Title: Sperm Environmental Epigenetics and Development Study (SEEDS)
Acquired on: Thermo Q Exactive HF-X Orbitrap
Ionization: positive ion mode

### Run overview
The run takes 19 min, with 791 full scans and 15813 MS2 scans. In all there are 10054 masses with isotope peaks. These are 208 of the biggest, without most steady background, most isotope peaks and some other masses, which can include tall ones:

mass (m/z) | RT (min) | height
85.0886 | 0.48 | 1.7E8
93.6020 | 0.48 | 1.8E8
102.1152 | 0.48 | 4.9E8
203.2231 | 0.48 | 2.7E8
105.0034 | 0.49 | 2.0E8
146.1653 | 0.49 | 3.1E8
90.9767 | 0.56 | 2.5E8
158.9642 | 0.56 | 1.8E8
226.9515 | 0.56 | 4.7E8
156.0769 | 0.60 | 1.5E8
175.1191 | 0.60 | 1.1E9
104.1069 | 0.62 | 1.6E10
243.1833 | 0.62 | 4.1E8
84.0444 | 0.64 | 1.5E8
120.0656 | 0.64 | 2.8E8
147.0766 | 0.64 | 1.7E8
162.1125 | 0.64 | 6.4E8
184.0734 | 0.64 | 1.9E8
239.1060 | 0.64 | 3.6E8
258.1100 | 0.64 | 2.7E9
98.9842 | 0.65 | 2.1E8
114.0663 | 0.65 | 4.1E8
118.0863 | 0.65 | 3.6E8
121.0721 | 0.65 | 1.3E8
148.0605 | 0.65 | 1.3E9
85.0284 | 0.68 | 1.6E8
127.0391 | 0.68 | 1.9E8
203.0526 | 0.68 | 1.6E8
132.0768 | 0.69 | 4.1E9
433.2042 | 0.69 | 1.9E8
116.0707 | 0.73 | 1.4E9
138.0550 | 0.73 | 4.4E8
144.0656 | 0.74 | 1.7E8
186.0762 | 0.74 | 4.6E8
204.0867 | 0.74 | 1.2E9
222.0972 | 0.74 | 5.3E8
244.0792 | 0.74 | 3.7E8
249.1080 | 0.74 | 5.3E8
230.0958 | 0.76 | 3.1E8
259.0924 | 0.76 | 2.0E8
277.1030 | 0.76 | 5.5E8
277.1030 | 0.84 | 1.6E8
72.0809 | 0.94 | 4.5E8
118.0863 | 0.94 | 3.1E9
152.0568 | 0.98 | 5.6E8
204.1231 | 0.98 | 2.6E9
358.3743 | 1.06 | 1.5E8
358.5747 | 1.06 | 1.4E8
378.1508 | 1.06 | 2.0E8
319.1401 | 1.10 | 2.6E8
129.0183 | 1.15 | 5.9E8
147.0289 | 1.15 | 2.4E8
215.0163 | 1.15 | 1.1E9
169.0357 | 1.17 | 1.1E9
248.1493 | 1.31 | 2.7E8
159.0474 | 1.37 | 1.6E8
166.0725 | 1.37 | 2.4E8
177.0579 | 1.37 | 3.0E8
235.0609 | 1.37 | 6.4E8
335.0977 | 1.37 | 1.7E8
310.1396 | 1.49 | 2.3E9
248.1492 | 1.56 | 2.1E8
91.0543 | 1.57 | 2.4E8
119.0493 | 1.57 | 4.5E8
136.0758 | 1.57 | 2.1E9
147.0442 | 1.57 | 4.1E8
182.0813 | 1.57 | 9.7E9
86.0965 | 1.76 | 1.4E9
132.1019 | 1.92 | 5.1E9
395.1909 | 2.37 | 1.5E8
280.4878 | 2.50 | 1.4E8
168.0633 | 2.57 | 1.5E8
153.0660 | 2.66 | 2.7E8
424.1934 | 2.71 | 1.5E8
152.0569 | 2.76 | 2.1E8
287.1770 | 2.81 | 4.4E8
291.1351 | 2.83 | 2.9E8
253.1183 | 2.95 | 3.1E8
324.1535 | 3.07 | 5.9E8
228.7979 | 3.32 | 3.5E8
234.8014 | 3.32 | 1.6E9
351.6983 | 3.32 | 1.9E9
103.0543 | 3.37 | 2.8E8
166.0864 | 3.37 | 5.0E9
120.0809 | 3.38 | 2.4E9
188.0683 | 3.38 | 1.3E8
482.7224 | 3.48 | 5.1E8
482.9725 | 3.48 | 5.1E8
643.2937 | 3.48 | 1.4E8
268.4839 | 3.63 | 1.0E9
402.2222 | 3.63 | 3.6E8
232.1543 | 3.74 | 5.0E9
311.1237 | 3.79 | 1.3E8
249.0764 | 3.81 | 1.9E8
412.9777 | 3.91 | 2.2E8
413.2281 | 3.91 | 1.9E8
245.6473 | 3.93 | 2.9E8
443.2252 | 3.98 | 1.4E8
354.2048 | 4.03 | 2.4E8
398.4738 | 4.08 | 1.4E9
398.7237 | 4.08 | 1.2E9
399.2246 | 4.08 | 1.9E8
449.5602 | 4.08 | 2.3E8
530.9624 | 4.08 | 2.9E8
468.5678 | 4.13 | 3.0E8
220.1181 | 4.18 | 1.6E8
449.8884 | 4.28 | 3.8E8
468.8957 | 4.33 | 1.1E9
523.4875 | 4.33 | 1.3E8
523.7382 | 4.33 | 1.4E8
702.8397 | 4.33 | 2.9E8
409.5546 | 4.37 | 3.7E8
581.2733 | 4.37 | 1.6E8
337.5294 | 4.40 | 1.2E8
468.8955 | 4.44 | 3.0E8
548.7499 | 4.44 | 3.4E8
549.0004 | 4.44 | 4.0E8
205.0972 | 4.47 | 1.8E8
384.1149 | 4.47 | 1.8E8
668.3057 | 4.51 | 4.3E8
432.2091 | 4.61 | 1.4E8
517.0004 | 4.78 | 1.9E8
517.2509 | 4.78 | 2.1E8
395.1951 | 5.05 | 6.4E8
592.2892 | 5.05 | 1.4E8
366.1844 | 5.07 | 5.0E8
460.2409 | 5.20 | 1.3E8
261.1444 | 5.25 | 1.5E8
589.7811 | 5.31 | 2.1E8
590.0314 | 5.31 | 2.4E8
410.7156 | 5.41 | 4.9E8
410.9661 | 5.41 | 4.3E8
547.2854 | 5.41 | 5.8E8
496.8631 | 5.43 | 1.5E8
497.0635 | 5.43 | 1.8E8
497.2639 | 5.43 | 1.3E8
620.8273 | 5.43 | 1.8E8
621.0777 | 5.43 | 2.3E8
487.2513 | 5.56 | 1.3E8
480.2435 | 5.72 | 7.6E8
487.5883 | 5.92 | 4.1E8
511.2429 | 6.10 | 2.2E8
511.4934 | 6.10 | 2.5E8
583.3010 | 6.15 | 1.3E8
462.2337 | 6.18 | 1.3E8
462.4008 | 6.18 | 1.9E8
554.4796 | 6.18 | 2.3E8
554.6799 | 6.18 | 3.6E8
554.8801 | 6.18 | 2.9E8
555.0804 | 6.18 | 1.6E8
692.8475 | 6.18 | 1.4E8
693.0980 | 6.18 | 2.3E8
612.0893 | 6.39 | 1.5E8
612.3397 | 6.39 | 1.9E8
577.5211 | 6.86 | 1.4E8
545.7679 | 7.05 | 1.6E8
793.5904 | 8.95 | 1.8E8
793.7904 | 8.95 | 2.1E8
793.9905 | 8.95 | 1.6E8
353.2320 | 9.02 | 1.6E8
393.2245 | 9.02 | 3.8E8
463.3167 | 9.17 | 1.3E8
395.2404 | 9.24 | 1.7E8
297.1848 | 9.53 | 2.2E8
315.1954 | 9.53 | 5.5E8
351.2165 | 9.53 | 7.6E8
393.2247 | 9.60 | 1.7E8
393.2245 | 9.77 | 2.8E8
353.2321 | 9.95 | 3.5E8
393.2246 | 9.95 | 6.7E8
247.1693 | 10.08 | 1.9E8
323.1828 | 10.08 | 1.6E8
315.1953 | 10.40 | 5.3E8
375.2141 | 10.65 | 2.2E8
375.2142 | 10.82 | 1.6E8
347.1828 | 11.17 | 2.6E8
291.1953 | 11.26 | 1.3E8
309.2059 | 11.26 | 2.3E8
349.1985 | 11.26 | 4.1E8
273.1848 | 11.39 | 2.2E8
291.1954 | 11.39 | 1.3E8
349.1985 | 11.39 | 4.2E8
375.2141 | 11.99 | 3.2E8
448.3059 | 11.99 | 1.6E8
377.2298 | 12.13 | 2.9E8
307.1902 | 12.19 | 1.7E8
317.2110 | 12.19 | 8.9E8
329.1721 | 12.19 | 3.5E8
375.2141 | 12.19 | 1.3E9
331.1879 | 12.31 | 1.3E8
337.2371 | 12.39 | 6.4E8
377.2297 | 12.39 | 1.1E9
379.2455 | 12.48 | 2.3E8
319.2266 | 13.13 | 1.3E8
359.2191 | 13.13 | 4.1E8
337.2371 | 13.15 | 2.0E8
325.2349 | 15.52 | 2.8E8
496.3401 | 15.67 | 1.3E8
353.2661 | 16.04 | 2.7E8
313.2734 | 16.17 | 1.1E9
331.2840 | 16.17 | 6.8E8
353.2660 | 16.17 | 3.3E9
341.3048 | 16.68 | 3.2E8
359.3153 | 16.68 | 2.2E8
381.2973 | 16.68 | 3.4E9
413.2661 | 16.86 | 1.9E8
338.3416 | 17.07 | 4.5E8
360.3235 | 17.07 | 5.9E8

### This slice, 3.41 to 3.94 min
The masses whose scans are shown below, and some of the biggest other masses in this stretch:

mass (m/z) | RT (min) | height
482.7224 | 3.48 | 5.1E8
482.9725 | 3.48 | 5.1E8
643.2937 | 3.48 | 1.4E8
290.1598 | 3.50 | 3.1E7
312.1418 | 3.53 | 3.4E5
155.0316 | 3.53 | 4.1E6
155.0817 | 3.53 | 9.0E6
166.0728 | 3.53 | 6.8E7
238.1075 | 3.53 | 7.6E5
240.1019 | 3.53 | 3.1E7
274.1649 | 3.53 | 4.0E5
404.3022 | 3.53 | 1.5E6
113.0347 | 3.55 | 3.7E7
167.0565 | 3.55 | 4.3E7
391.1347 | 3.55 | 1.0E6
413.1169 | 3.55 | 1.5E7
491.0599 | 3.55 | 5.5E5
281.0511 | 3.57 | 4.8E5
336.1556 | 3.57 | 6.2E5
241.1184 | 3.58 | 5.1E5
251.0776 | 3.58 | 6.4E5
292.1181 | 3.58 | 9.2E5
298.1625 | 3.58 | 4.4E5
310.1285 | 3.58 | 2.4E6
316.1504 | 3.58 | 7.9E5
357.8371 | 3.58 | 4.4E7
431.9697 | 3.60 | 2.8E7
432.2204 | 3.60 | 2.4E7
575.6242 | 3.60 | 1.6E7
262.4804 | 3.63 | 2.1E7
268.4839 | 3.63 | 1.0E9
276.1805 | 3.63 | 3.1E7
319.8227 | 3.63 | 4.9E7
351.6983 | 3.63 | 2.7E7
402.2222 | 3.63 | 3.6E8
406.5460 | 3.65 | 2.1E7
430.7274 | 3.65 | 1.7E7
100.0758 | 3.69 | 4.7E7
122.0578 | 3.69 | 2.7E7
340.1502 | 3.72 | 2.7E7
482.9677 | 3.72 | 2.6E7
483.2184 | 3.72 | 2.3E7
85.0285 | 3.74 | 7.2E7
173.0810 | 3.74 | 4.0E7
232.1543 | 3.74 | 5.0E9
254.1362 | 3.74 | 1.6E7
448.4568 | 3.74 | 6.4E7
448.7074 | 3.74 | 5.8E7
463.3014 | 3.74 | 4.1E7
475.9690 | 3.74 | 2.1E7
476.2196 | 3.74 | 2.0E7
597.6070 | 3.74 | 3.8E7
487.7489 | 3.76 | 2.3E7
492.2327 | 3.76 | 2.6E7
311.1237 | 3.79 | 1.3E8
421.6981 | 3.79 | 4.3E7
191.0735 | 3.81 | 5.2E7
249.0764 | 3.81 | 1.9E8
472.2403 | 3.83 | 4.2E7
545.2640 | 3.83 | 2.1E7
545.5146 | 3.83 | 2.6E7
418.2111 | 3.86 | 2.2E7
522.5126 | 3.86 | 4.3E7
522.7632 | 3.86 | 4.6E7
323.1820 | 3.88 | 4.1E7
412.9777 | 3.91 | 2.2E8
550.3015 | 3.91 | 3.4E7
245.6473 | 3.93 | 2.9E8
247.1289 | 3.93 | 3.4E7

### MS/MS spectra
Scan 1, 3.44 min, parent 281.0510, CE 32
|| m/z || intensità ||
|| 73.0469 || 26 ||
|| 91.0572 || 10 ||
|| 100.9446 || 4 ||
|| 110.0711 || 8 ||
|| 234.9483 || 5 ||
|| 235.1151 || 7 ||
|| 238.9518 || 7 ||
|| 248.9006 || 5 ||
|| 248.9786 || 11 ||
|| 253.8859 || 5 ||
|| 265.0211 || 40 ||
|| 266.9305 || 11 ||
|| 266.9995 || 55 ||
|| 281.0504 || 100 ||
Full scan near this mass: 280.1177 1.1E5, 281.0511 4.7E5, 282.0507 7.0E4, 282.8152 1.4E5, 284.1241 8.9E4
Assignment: Reads as siloxane background ion. A better scan would help confirm this.

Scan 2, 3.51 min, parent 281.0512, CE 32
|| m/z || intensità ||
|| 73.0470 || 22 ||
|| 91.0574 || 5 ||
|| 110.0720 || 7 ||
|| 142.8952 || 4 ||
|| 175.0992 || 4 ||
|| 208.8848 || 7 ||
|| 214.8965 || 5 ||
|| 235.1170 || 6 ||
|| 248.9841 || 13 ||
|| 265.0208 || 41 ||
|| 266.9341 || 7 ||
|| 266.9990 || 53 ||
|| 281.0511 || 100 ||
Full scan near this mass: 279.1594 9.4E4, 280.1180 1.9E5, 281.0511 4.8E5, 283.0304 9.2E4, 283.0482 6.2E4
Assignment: Reads as siloxane background ion.

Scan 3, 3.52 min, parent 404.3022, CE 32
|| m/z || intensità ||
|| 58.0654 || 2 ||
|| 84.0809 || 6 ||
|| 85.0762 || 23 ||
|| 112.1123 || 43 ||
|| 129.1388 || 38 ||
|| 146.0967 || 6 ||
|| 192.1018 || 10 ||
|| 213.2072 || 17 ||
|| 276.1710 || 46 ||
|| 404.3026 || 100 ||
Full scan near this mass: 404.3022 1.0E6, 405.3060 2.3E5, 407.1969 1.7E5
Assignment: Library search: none. Candidate ion formulas, none certain: C22H38N5O2+ 0.86. The first would be C22H37N5O2 as [M+H]+. Under C22H38N5O2+: assigned ions: 276.1710 C15H22N3O2+, 213.2072 C11H25N4+, 192.1018 C11H14NO2+, 146.0967 C10H12N+, 129.1388 C7H17N2+, 112.1123 C7H14N+, 85.0762 C4H9N2+, 84.0809 C5H10N+, 58.0654 C3H8N+.

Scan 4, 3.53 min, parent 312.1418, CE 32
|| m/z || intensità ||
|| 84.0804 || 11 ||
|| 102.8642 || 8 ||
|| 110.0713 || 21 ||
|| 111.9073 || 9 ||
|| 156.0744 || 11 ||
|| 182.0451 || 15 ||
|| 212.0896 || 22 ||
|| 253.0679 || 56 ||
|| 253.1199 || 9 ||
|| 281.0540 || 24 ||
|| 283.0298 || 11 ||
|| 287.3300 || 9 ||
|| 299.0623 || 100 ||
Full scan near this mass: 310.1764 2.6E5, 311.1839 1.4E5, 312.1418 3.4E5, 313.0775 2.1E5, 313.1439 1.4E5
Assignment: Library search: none. No formula scored well. Mass differences fit C3H9N to 253.0679. Fragments with one fitting formula: 110.0713 C5H8N3+, 84.0804 C5H10N+.

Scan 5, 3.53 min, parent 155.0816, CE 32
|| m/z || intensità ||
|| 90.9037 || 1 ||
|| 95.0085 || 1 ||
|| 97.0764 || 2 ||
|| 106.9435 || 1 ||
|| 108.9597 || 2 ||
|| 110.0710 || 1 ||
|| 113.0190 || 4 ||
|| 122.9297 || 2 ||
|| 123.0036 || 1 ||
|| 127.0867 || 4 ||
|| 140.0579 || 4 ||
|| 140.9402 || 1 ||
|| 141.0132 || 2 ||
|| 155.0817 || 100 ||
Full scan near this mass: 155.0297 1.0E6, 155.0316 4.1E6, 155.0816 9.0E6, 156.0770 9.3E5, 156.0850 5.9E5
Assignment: C7H11N2O2+; most likely C7H10N2O2 as [M+H]+. No structure assigned.

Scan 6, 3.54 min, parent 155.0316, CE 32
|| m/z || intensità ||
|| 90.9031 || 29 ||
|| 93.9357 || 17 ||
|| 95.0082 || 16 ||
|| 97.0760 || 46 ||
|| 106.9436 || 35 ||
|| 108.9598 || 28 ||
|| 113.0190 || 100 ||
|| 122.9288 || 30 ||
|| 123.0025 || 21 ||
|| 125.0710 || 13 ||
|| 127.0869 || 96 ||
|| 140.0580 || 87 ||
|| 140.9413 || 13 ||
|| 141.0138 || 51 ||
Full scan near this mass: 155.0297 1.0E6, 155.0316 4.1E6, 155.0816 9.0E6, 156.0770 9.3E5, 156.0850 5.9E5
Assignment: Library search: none. No formula scored well. The spectrum may be mixed.

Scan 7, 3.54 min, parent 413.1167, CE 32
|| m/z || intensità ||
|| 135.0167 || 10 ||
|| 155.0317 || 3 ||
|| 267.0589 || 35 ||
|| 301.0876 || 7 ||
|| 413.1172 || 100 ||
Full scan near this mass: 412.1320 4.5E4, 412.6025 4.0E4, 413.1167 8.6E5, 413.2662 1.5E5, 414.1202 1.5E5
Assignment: C15H22N2NaO10+; most likely C15H22N2O10 as [M+Na]+. No structure assigned. Likely class: Pyrimidine nucleosides.
Peak formulas, by exact mass:
  413.1172: precursor
  301.0876: C8H17N2O10+
  267.0589: C9H12N2NaO6+
  155.0317: C5H8NaO4+
  135.0167: C4H4N2NaO2+

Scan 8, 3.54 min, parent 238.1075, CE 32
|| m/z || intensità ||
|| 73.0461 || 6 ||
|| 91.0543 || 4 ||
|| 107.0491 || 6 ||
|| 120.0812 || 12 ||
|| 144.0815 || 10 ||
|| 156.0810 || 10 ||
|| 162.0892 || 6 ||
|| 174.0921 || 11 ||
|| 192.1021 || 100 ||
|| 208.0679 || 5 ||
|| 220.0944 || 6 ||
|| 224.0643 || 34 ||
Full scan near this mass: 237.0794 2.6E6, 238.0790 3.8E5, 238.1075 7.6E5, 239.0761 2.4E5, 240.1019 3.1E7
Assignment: C12H16NO4+; most likely C12H15NO4 as [M+H]+. No structure assigned. Likely class: Carboxylic acids and derivatives.
Peak formulas, by exact mass:
  192.1021: C11H14NO2+ loss of CH2O2
  174.0921: C11H12NO+ loss of CH2O2 + H2O
  156.0810: C11H10N+
  144.0815: C10H10N+ loss of C2H6O4
  120.0812: C8H10N+
  107.0491: C7H7O+
  91.0543: C7H7+
Chance of each structure for C12H15NO4 [M+H]+:
  O=CC(CO)NC(Cc1ccccc1)C(=O)O (in silico) (12%)
  not listed (88%)

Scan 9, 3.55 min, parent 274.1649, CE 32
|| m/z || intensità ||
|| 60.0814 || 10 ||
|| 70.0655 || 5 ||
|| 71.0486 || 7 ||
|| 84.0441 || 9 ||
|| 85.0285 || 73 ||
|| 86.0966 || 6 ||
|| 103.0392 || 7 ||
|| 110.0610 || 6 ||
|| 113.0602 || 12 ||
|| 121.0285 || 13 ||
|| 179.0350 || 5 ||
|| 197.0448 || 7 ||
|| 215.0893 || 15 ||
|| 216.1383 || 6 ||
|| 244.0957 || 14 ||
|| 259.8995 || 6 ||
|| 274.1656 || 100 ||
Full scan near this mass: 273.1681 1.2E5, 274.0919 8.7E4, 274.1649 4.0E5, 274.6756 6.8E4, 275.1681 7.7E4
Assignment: acylcarnitine; CAR 6:1;O; C13H23NO5; [M+H]+.
Peak formulas, by exact mass:
  274.1656: precursor
  121.0285: C7H5O2+
  113.0602: C6H9O2+
  110.0610: C6H8NO+
  103.0392: C4H7O3+
  86.0966: C5H12N+
  85.0285: C4H5O2+
  84.0441: C4H6NO+
  71.0486: C4H7O+
  70.0655: C4H8N+
  60.0814: C3H10N+

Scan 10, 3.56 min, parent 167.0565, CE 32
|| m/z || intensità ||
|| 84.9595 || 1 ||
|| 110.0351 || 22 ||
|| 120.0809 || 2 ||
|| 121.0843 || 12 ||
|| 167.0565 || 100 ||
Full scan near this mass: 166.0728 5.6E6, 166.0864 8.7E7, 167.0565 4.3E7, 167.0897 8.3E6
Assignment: Likely 1-Methylxanthine, Cn1c(=O)[nH]c2nc[nH]c2c1=O (C6H6N4O2, [M+H]+). Likely class: Imidazopyrimidines.
Peak formulas, by exact mass:
  167.0565: precursor
  110.0351: C4H4N3O+ loss of C2H3NO
Chance of each structure for C6H6N4O2 [M+H]+:
  1-Methylxanthine, Cn1c(=O)[nH]c2nc[nH]c2c1=O (88%)
  not listed (12%)

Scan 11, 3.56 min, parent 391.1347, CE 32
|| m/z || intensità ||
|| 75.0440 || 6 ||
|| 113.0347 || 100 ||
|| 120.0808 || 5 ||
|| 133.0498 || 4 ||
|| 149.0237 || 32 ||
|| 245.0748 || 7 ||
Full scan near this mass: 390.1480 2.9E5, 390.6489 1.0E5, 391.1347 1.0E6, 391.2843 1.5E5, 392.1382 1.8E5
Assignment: Elutes with scan 7, and together they fit one molecule, C15H22N2O10, as [M+Na]+ there and [M+H]+ here. The ion is then C15H23N2O10+.
Peak formulas, by exact mass:
  149.0237: C8H5O3+
  133.0498: C5H9O4+
  120.0808: C8H10N+
  113.0347: C4H5N2O2+
  75.0440: C3H7O2+

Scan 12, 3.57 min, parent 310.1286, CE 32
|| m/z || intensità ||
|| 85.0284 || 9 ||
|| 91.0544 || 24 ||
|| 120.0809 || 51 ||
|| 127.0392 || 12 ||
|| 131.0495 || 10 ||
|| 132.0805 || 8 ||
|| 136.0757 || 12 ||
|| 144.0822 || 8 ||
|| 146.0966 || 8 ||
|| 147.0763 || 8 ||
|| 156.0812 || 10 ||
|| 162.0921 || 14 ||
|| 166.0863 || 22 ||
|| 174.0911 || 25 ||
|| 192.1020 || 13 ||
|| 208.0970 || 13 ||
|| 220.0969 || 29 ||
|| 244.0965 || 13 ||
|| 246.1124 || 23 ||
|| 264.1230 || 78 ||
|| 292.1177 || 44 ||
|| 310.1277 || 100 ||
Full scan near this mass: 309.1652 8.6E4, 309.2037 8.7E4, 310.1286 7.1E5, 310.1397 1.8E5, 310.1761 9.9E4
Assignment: The ion is C15H20NO6+. Likely class: Carboxylic acids and derivatives.
Peak formulas, by exact mass:
  310.1277: precursor
  292.1177: C15H18NO5+ loss of H2O
  264.1230: C14H18NO4+ loss of CH2O2
  246.1124: C14H16NO3+ loss of CH2O2 + H2O
  244.0965: C14H14NO3+
  220.0969: C12H14NO3+ loss of C3H6O3
  208.0970: C11H14NO3+
  192.1020: C11H14NO2+
  174.0911: C11H12NO+
  166.0863: C9H12NO2+
  162.0921: C10H12NO+
  156.0812: C11H10N+
  146.0966: C10H12N+
  136.0757: C8H10NO+
  132.0805: C9H10N+
  131.0495: C9H7O+
  127.0392: C6H7O3+
  120.0809: C8H10N+
  91.0544: C7H7+
  85.0284: C4H5O2+

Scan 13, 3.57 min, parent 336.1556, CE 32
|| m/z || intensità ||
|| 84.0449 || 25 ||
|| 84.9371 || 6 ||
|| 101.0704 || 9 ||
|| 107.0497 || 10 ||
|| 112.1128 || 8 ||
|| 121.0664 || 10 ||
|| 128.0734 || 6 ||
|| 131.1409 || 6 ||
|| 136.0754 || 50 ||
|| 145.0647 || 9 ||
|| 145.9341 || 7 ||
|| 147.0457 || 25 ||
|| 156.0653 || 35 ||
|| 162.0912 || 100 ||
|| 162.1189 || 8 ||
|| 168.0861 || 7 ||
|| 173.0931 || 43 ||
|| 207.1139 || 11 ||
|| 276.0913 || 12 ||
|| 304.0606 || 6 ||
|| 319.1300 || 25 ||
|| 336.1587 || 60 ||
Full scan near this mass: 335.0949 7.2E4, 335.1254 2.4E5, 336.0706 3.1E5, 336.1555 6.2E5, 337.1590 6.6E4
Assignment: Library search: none. No formula scored well. Mass differences fit NH3 to 319.1300, C5H7NO3 to 207.1139. Fragments with one fitting formula: 156.0653 C7H10NO3+, 136.0754 C8H10NO+, 112.1128 C7H14N+, 107.0497 C7H7O+, 84.0449 C4H6NO+.

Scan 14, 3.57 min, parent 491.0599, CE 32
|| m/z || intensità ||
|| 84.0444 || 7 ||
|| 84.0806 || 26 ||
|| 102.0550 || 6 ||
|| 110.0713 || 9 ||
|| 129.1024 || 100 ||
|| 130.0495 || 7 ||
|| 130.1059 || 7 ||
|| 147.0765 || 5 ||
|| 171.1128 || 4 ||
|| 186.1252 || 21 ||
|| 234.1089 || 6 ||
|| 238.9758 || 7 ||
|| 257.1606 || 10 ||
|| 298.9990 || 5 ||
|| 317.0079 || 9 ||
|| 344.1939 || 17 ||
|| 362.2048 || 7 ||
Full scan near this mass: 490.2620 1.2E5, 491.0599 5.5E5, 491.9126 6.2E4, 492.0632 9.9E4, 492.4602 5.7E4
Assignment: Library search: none. No formula scored well. Fragments with one fitting formula: 130.0495 C5H8NO3+, 129.1024 C6H13N2O+, 110.0713 C5H8N3+, 102.0550 C4H8NO2+, 84.0806 C5H10N+, 84.0444 C4H6NO+.

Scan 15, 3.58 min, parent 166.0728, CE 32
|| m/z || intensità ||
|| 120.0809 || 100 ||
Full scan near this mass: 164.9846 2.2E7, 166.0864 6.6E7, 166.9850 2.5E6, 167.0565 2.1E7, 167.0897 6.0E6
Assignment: Ion formula probably C6H8N5O+. Much of the strong signal is not assigned to this ion. The spectrum may be mixed.

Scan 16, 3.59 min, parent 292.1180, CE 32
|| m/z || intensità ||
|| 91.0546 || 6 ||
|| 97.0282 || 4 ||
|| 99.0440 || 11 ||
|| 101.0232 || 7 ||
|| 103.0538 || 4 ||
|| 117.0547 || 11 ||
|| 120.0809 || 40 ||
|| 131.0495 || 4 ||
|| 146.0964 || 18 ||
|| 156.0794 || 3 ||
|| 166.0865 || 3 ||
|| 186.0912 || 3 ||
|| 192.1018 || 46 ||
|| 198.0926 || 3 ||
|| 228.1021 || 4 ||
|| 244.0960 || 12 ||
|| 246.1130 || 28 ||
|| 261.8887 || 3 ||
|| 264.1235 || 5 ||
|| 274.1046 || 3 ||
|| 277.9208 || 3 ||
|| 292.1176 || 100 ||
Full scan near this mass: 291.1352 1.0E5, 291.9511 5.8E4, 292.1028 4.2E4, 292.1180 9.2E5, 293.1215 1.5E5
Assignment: Elutes with scan 12, which has this ion among its fragments, so it may be a piece broken off in the ion source. From this scan alone: The ion is C15H18NO5+.
Peak formulas, by exact mass:
  292.1176: precursor
  264.1235: C14H18NO4+ loss of CO
  246.1130: C14H16NO3+ loss of CH2O2
  228.1021: C14H14NO2+ loss of CH2O2 + H2O
  192.1018: C11H14NO2+
  186.0912: C12H12NO+
  166.0865: C9H12NO2+
  146.0964: C10H12N+
  131.0495: C9H7O+
  120.0809: C8H10N+
  117.0547: C5H9O3+
  103.0538: C8H7+
  101.0232: C4H5O3+
  99.0440: C5H7O2+
  97.0282: C5H5O2+
  91.0546: C7H7+

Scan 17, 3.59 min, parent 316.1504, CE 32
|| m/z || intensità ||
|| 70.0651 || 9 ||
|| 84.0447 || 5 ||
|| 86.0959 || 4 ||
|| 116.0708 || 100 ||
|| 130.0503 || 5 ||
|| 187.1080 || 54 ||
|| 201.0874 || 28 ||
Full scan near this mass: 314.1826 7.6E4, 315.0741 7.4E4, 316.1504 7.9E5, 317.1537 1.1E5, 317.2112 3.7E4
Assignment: C13H22N3O6+; most likely C13H21N3O6 as [M+H]+. No structure assigned. Likely class: Carboxylic acids and derivatives.
Peak formulas, by exact mass:
  201.0874: C8H13N2O4+
  187.1080: C8H15N2O3+
  130.0503: C5H8NO3+
  116.0708: C5H10NO2+
  86.0959: C5H12N+
  84.0447: C4H6NO+
  70.0651: C4H8N+
Chance of each structure for C13H21N3O6 [M+H]+:
  CC(NC(=O)CCC(N)C(=O)O)C(=O)N1CCCC1C(=O)O (in silico) (21%)
  Glu-Ala-Pro, CC(NC(=O)C(N)CCC(=O)O)C(=O)N1CCCC1C(=O)O (6%)
  not listed (73%)

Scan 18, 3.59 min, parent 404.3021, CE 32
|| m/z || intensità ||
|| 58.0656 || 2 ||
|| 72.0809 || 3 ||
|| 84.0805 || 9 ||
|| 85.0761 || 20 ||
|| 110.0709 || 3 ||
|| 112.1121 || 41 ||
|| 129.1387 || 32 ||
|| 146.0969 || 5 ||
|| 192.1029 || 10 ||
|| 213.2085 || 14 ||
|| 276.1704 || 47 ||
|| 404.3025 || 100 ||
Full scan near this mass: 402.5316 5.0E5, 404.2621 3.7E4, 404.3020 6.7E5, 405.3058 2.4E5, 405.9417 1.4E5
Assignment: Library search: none. Candidate ion formulas, none certain: C22H38N5O2+ 0.79. The first would be C22H37N5O2 as [M+H]+. Under C22H38N5O2+: assigned product ions: 276.1704 C15H22N3O2+, 213.2085 C11H25N4+, 192.1029 C11H14NO2+, 146.0969 C10H12N+, 129.1387 C7H17N2+, 112.1121 C7H14N+, 110.0709 C5H8N3+, 85.0761 C4H9N2+, 84.0805 C5H10N+, 72.0809 C4H10N+, 58.0656 C3H8N+.

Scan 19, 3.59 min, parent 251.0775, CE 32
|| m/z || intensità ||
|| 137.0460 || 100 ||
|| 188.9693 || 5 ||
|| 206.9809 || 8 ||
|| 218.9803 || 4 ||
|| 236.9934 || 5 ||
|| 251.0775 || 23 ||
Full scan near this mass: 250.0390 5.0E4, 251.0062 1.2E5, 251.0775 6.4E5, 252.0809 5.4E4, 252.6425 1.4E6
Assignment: C10H11N4O4+; most likely C10H10N4O4 as [M+H]+. No structure assigned.
Peak formulas, by exact mass:
  251.0775: precursor
  137.0460: C5H5N4O+
Chance of each structure:
  O=C(O)C1CCC(n2cnc3c(=O)[nH]cnc32)O1 as [M+H]+ (in silico) (6%)
  Inosine, O=c1nc[nH]c2c1ncn2C1OC(CO)C(O)C1O as [M+H-H2O]+ (5%)
  not listed (89%)

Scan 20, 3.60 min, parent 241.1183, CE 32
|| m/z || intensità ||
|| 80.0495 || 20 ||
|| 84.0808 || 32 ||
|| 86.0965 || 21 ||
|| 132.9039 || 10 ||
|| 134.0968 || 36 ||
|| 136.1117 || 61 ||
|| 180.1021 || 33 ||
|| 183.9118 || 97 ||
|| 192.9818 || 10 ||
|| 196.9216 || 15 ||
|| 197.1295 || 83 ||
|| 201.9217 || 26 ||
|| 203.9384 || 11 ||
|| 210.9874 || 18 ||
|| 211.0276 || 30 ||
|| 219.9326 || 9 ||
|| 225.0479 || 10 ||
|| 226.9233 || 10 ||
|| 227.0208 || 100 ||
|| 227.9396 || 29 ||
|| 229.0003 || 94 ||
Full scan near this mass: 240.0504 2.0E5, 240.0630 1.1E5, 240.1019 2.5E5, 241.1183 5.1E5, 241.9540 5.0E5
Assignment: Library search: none. No formula scored well. Mass differences fit CO2 to 197.1295. Fragments with one fitting formula: 136.1117 C9H14N+, 134.0968 C9H12N+, 86.0965 C5H12N+, 84.0808 C5H10N+, 80.0495 C5H6N+.

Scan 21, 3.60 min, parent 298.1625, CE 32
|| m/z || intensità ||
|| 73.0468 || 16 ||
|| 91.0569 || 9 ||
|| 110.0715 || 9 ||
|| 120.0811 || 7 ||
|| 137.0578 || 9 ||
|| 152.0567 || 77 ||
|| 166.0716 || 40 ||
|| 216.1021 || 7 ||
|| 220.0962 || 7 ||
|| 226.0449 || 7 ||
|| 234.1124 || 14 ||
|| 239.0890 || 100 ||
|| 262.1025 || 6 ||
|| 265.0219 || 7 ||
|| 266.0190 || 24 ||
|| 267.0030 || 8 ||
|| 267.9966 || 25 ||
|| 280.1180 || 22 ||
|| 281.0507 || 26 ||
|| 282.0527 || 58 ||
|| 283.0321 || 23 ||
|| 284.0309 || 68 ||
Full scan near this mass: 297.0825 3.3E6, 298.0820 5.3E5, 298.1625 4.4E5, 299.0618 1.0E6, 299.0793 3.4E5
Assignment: The ion is C13H25NNaO5+. This ion alone may not settle the call. The spectrum may be mixed.

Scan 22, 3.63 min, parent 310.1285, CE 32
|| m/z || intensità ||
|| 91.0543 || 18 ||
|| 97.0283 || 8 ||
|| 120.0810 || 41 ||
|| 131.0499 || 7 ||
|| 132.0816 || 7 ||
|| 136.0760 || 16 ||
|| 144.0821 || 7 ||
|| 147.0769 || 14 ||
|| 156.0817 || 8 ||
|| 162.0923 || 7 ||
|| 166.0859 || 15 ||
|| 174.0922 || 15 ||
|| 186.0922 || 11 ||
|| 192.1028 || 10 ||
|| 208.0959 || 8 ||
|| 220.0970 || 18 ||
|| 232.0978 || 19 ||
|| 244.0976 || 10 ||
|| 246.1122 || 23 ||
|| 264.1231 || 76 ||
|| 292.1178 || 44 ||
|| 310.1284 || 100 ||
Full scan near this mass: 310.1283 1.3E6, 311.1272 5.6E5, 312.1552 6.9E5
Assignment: The ion is C15H20NO6+. Likely class: Carboxylic acids and derivatives.
Peak formulas, by exact mass:
  310.1284: precursor
  292.1178: C15H18NO5+ loss of H2O
  264.1231: C14H18NO4+ loss of CH2O2
  246.1122: C14H16NO3+ loss of CH2O2 + H2O
  244.0976: C14H14NO3+
  232.0978: C13H14NO3+ loss of C2H6O3
  220.0970: C12H14NO3+ loss of C3H6O3
  192.1028: C11H14NO2+
  186.0922: C12H12NO+
  174.0922: C11H12NO+
  166.0859: C9H12NO2+
  162.0923: C10H12NO+
  156.0817: C11H10N+
  136.0760: C8H10NO+
  132.0816: C9H10N+
  131.0499: C9H7O+
  120.0810: C8H10N+
  97.0283: C5H5O2+
  91.0543: C7H7+

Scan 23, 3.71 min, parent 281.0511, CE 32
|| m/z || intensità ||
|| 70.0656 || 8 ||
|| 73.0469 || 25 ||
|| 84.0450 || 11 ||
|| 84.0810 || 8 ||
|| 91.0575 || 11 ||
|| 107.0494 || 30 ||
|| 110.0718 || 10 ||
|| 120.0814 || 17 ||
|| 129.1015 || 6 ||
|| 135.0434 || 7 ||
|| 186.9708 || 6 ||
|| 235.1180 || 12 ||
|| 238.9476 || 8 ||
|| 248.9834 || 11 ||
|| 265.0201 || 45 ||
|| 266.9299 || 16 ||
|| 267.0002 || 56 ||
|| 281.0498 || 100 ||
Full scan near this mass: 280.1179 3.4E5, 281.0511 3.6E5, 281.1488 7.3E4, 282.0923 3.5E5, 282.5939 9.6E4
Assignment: Reads as siloxane background ion.

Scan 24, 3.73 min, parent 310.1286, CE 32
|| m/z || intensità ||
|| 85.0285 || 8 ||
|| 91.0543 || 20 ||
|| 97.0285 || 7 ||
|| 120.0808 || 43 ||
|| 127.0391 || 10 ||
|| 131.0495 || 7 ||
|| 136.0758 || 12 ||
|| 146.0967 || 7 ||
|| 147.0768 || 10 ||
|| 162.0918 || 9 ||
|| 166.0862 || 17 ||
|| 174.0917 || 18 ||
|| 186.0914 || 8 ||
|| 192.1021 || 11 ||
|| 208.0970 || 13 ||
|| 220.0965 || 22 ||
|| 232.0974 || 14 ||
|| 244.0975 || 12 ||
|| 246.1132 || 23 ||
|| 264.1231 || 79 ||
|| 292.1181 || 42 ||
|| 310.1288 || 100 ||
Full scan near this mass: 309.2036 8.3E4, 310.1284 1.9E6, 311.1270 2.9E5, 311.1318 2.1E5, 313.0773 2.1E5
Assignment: The ion is C15H20NO6+. Likely class: Carboxylic acids and derivatives.
Peak formulas, by exact mass:
  310.1288: precursor
  292.1181: C15H18NO5+ loss of H2O
  264.1231: C14H18NO4+ loss of CH2O2
  246.1132: C14H16NO3+ loss of CH2O2 + H2O
  244.0975: C14H14NO3+
  232.0974: C13H14NO3+ loss of C2H6O3
  220.0965: C12H14NO3+ loss of C3H6O3
  208.0970: C11H14NO3+
  192.1021: C11H14NO2+
  186.0914: C12H12NO+
  174.0917: C11H12NO+
  166.0862: C9H12NO2+
  162.0918: C10H12NO+
  146.0967: C10H12N+
  136.0758: C8H10NO+
  131.0495: C9H7O+
  127.0391: C6H7O3+
  120.0808: C8H10N+
  97.0285: C5H5O2+
  91.0543: C7H7+
  85.0285: C4H5O2+

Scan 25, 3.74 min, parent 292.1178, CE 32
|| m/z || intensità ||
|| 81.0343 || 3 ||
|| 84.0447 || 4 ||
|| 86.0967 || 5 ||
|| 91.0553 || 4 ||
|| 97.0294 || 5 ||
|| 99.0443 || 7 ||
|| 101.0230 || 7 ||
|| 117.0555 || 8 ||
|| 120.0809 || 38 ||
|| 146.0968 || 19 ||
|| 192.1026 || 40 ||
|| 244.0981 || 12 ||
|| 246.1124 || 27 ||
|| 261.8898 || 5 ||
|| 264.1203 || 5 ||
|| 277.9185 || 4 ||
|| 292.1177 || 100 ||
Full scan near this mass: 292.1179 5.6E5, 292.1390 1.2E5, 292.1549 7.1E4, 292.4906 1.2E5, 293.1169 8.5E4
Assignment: Comes out with scan 12, whose fragments include this mass, so it may be a piece formed before the scan. Going by this scan only: The ion is C15H18NO5+.
Peak formulas, by exact mass:
  292.1177: precursor
  246.1124: C14H16NO3+ loss of CH2O2
  244.0981: C14H14NO3+ loss of CH4O2
  192.1026: C11H14NO2+
  146.0968: C10H12N+
  120.0809: C8H10N+
  117.0555: C5H9O3+
  101.0230: C4H5O3+
  99.0443: C5H7O2+
  97.0294: C5H5O2+
  91.0553: C7H7+
  86.0967: C5H12N+
  84.0447: C4H6NO+
  81.0343: C5H5O+

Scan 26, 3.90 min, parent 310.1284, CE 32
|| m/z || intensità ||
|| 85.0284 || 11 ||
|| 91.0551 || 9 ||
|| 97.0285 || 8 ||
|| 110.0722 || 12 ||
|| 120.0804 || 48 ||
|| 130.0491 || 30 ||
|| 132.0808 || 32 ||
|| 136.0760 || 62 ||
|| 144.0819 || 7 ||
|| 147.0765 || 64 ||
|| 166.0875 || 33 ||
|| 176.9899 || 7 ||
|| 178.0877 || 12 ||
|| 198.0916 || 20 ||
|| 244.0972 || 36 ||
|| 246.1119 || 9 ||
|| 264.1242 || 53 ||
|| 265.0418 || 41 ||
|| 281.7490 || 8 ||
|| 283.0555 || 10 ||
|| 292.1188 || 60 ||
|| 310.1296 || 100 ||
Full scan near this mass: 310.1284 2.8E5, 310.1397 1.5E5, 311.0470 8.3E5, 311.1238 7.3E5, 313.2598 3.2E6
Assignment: The ion is C15H20NO6+. Likely class: Carboxylic acids and derivatives.
Peak formulas, by exact mass:
  310.1296: precursor
  292.1188: C15H18NO5+ loss of H2O
  264.1242: C14H18NO4+ loss of CH2O2
  246.1119: C14H16NO3+ loss of CH2O2 + H2O
  244.0972: C14H14NO3+
  198.0916: C13H12NO+
  136.0760: C8H10NO+
  132.0808: C9H10N+
  130.0491: C5H8NO3+
  120.0804: C8H10N+
  97.0285: C5H5O2+
  91.0551: C7H7+
  85.0284: C4H5O2+
Chance of each structure for C15H21NO7 [M+H-H2O]+:
  O=CC(NC(Cc1ccccc1)C(=O)O)C(O)C(O)C(O)CO (19%)
  not listed (81%)

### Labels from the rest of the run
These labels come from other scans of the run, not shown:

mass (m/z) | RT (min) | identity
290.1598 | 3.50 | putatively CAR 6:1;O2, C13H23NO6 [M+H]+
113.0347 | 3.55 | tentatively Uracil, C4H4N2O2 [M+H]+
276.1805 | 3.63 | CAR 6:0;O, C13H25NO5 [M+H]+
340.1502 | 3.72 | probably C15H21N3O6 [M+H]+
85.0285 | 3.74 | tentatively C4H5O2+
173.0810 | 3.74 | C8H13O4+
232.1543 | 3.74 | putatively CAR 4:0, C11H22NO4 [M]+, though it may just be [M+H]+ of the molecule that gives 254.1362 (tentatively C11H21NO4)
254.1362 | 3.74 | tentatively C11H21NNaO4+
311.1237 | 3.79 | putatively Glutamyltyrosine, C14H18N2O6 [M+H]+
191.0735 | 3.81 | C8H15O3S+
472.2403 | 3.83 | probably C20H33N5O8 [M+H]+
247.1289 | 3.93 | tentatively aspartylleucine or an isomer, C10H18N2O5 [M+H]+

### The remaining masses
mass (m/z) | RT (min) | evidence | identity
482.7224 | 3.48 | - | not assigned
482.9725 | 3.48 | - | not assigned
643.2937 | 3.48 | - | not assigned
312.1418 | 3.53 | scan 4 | not assigned
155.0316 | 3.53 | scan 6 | not assigned
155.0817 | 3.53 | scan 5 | probably C7H10N2O2 [M+H]+
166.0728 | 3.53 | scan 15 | tentatively C6H8N5O+ (the spectrum may be mixed)
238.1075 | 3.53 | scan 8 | probably C12H15NO4 [M+H]+
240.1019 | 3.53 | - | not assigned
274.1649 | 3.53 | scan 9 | CAR 6:1;O, C13H23NO5 [M+H]+
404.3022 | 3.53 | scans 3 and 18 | not assigned
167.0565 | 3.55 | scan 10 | likely 1-Methylxanthine, C6H6N4O2 [M+H]+
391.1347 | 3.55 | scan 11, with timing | probably [M+H]+ of the molecule that gives 413.1169 (C15H22N2O10)
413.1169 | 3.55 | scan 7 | probably C15H22N2O10 [M+Na]+
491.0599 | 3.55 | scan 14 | not assigned
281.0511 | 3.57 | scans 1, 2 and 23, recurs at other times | probably a siloxane background ion (perhaps background, or a peak's tail)
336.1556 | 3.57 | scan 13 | not assigned
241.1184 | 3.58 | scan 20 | not assigned
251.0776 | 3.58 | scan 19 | probably C10H10N4O4 [M+H]+
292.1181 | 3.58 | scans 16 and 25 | C15H18NO5+
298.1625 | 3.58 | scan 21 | probably C13H25NNaO5+ (the spectrum may be mixed)
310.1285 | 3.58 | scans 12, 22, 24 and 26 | C15H20NO6+
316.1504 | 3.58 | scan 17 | probably C13H21N3O6 [M+H]+
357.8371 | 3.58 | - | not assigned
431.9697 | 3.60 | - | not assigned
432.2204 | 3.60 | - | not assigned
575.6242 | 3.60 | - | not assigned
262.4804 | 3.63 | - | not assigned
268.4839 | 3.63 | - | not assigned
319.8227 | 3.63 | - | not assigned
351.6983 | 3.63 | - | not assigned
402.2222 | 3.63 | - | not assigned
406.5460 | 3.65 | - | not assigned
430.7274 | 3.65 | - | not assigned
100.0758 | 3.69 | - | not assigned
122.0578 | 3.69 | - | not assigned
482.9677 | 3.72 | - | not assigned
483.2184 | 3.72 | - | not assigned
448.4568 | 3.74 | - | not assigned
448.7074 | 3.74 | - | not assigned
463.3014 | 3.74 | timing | probably [2M+H]+ of the molecule that gives 254.1362 (tentatively C11H21NO4)
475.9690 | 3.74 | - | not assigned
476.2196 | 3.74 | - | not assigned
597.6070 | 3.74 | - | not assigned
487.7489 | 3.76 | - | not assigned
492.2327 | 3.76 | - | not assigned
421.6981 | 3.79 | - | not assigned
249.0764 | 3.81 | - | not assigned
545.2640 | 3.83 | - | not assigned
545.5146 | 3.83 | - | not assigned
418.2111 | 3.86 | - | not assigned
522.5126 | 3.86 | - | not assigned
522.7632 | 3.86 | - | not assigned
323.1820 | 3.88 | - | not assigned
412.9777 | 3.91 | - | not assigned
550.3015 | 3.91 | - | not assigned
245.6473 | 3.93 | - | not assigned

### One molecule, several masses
- At 3.55 min, 2 masses probably come from one molecule, C15H22N2O10: 413.1169 [M+Na]+ and 391.1347 [M+H]+.
- At 3.74 min, 2 masses probably come from one molecule, C11H21NO4: 254.1362 [M+Na]+ and 463.3014 [2M+H]+.